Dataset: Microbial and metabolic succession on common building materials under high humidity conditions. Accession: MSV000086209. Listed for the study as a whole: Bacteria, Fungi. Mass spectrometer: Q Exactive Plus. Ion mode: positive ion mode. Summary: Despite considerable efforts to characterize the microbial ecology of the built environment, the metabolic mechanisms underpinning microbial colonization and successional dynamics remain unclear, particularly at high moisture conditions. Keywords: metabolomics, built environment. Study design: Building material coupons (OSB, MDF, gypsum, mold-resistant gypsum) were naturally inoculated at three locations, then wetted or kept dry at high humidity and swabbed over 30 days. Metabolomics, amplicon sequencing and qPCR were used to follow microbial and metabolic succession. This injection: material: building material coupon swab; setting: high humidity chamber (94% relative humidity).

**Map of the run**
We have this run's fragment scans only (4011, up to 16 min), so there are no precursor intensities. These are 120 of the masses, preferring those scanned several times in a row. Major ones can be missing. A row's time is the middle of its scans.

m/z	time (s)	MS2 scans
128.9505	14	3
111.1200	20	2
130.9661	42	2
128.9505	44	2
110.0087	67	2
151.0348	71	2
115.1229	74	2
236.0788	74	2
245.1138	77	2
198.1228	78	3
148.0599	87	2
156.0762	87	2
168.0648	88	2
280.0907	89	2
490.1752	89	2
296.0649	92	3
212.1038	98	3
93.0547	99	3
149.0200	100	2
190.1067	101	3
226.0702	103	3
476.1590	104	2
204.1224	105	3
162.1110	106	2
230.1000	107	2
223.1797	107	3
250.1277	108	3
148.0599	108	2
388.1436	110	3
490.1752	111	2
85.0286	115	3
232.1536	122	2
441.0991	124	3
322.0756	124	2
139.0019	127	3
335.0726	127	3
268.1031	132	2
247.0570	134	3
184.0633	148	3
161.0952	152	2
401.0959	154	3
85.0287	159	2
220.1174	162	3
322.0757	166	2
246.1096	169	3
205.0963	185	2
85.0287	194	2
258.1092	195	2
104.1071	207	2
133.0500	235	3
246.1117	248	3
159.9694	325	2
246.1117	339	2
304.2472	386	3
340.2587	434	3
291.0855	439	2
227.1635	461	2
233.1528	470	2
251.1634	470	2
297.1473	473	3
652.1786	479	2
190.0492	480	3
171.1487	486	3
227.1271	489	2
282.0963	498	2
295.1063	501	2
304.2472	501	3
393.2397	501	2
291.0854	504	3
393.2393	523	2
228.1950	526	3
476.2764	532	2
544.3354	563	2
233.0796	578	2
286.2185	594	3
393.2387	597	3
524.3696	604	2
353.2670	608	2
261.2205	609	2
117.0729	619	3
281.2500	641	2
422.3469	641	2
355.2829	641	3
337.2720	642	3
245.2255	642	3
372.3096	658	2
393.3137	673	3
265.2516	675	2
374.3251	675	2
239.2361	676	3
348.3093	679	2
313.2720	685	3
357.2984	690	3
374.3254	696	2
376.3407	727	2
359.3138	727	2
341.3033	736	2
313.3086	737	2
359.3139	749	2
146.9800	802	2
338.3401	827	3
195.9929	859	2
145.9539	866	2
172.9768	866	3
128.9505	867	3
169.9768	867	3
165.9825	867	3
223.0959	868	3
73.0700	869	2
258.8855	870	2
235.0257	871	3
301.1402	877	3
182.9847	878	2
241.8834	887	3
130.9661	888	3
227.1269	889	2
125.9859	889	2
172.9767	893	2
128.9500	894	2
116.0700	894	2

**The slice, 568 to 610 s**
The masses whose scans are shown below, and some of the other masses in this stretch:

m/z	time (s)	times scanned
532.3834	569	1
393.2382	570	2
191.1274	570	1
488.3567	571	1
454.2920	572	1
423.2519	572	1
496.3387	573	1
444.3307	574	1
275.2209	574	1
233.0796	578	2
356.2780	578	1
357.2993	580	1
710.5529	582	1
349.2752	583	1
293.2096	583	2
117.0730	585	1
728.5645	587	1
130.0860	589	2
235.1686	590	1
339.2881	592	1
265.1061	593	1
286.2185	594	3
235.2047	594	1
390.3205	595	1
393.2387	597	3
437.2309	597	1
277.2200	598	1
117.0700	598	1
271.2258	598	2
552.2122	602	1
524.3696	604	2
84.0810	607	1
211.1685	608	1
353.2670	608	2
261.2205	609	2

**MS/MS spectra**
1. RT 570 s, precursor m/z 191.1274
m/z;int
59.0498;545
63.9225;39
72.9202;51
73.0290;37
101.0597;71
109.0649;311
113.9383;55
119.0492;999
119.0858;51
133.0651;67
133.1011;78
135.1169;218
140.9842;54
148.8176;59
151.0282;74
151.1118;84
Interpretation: Fragment formulas: 109.0649 C7H9O+, 101.0597 C5H9O2+, 59.0498 C3H7O+. Likely formula C9H18O4 ([M+H]+, ion C9H19O4+). Much of the strong signal is not assigned to this ion.

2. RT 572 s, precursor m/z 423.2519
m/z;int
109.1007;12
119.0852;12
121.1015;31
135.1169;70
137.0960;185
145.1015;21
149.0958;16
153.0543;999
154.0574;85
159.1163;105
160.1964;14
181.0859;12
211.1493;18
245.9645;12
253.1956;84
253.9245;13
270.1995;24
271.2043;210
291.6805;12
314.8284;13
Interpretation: Likely formula C27H34O4 ([M+H]+, ion C27H35O4+).

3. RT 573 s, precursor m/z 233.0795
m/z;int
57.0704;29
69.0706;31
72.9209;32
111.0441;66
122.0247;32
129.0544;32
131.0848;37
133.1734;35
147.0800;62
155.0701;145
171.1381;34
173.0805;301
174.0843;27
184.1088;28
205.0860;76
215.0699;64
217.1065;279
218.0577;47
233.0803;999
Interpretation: Neutral losses: H2O to 215.0699, CO to 205.0860, C3H2O3 to 147.0800. Likely formula C13H12O4 ([M+H]+, ion C13H13O4+).

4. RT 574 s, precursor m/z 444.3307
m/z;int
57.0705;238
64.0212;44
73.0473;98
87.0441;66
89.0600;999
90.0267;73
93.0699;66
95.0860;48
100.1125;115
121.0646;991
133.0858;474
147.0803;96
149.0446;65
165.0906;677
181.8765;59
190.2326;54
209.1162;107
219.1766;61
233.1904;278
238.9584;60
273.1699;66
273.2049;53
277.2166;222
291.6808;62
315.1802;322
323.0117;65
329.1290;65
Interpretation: Likely CC(C)(C)CC(C)(C)c1ccc(OCCOCCOCCOCCOCCO)cc1 (C24H42O6, [M+NH4]+). Likely class: Benzene and substituted derivatives.
Chance of each structure for C24H42O6 [M+NH4]+:
CC(C)(C)CC(C)(C)c1ccc(OCCOCCOCCOCCOCCO)cc1, p=74%
not listed, p=26%

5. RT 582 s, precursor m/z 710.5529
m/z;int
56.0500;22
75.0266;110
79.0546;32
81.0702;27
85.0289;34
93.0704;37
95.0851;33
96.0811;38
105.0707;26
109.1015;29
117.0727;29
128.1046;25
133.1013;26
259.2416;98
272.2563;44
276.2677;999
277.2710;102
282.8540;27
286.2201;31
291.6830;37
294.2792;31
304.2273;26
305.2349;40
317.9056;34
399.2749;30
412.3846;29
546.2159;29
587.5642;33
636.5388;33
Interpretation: Tentative composition C41H76NO8+. Another ion of the same compound would help confirm this.

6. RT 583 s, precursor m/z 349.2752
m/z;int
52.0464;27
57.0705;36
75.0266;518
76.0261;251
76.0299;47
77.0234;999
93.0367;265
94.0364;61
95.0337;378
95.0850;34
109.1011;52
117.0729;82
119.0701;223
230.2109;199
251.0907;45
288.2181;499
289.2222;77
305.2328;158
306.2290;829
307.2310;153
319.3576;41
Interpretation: Low-mass fragments fit 119.0701 C5H11O3+, 109.1011 C8H13+, 77.0234 C2H5O3+.

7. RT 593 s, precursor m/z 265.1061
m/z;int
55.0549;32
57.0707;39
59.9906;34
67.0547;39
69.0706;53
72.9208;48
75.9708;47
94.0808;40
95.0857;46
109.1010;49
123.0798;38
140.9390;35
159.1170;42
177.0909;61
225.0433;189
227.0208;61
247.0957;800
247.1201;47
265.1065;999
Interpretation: Neutral losses: H2O to 247.0957. Tentative composition C14H17O5+.

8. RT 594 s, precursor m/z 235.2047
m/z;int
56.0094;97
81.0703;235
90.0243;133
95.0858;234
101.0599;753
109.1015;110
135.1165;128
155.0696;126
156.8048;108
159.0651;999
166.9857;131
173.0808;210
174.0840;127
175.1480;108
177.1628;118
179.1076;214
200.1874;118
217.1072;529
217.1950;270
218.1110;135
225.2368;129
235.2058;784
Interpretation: Neutral losses: H2O to 217.1950. Peaks explained: 217.1950 C16H25+, 81.0703 C6H9+. Tentative composition C16H27O+.

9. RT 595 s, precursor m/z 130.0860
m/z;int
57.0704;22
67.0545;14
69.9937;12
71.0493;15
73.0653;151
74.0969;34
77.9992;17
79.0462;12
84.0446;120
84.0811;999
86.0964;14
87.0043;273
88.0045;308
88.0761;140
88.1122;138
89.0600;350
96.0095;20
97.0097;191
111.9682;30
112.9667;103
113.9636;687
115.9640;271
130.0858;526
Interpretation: Neutral losses: C2H2O to 88.0761, CH2O2 to 84.0811, C2H6O to 84.0446. The ion is C6H12NO2+.

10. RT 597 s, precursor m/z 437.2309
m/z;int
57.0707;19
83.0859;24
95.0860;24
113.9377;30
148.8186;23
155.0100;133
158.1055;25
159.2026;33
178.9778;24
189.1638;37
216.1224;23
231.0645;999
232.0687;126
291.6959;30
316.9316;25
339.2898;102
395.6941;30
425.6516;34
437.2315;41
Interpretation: Tentative composition C27H33O5+.
Chance of each structure:
3-epiarigsugacin E, COc1ccc(-c2cc3c(c(=O)o2)CC2C(C)(CCC4(O)C(C)(C)C(O)CCC24C)O3)cc1 as [M+H-H2O]+, p=10%
Arisugacin G, COc1ccc(-c2cc3c(c(=O)o2)CC2C(C)(CCC4C(C)(C)C(=O)CCC24C)O3)cc1 as [M+H]+, p=7%
not listed, p=83%

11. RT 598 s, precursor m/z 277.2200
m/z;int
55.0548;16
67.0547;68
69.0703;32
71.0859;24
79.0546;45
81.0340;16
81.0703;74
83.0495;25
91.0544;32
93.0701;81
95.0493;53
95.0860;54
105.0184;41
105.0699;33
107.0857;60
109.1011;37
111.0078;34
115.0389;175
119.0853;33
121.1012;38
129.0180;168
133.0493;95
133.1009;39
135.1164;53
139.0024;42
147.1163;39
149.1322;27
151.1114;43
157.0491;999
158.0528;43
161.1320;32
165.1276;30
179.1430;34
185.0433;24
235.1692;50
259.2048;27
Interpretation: Low-mass fragments fit 67.0547 C5H7+.

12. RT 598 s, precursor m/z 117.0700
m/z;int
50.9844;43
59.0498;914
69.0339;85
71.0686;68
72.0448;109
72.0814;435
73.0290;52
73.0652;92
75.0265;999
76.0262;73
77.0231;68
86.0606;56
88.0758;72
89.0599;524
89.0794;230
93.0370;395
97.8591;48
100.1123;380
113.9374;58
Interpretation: Tentative composition C9H9+. Another ion of the same compound would help confirm this. Much of the strong signal is not assigned to this ion.

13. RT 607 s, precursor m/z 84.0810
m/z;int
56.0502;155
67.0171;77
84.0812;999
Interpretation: Neutral losses: C2H4 to 56.0502. Likely formula C5H9N ([M+H]+, ion C5H10N+).
Chance of each structure:
Pentanenitrile, CCCCC#N as [M+H]+, p=8%
Prolinol, OCC1CCCN1 as [M+H-H2O]+, p=3%
not listed, p=89%

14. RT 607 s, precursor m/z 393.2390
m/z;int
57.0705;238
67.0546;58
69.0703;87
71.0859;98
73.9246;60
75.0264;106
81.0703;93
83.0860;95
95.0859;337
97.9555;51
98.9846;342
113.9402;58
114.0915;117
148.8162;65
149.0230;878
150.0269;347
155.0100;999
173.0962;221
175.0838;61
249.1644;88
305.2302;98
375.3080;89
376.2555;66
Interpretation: Peaks explained: 155.0100 C3H8O5P+, 149.0230 C8H5O3+, 98.9846 H4O4P+, 95.0859 C7H11+. Tentatively CPA(16:0/0:0), CCCCCCCCCCCCCCCC(=O)OCC1COP(=O)(O)O1 or a related isomer (C19H37O6P, [M+H]+). Likely class: Glycerophospholipids.
Chance of each structure for C19H37O6P [M+H]+:
CPA(16:0/0:0), CCCCCCCCCCCCCCCC(=O)OCC1COP(=O)(O)O1, p=32%
not listed, p=68%

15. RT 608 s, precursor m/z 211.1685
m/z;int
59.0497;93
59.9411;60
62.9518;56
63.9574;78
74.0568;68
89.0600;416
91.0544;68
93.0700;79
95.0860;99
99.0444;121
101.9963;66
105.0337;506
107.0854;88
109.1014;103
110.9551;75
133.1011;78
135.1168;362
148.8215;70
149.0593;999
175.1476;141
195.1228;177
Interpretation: Neutral losses: 2 H2O to 175.1476. Likely formula C13H22O2 ([M+H]+, ion C13H23O2+).

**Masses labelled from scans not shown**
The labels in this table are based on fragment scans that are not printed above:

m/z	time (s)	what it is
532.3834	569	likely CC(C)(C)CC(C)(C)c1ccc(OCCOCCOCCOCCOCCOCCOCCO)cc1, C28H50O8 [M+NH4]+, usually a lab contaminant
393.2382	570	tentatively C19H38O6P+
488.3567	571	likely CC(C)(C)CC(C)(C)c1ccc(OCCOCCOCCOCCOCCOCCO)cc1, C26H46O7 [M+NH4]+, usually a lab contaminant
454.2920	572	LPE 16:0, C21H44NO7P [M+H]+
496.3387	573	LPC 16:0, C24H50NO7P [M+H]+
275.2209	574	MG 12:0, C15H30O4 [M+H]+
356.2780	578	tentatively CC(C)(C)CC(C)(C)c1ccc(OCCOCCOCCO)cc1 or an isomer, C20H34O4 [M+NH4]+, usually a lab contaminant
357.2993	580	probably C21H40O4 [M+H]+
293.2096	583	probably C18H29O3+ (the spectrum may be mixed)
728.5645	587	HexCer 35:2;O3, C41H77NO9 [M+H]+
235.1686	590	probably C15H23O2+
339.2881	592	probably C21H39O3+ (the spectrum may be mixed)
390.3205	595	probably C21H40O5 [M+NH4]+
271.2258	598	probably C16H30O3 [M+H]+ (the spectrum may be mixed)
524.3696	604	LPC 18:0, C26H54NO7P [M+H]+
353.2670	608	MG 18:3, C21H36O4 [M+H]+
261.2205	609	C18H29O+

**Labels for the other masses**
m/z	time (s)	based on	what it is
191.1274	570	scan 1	probably C9H18O4 [M+H]+ (the spectrum may be mixed)
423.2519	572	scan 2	probably C27H34O4 [M+H]+
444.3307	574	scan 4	likely CC(C)(C)CC(C)(C)c1ccc(OCCOCCOCCOCCOCCO)cc1, C24H42O6 [M+NH4]+, usually a lab contaminant
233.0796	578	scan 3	probably C13H12O4 [M+H]+
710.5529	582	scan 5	tentatively C41H76NO8+
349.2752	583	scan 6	unlabelled
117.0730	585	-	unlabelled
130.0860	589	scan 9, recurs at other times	probably C6H12NO2+ (perhaps background, or a peak's tail)
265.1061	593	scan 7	tentatively C14H17O5+
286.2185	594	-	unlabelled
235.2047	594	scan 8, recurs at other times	tentatively C16H27O+ (perhaps background, or a peak's tail)
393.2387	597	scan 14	tentatively CPA(16:0/0:0) or an isomer, C19H37O6P [M+H]+
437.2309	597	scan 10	tentatively C27H33O5+
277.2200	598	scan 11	unlabelled
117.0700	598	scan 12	tentatively C9H9+ (the spectrum may be mixed)
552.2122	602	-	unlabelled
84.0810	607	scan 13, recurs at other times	probably C5H9N [M+H]+ (perhaps background, or a peak's tail)
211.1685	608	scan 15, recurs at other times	probably C13H22O2 [M+H]+ (perhaps background, or a peak's tail)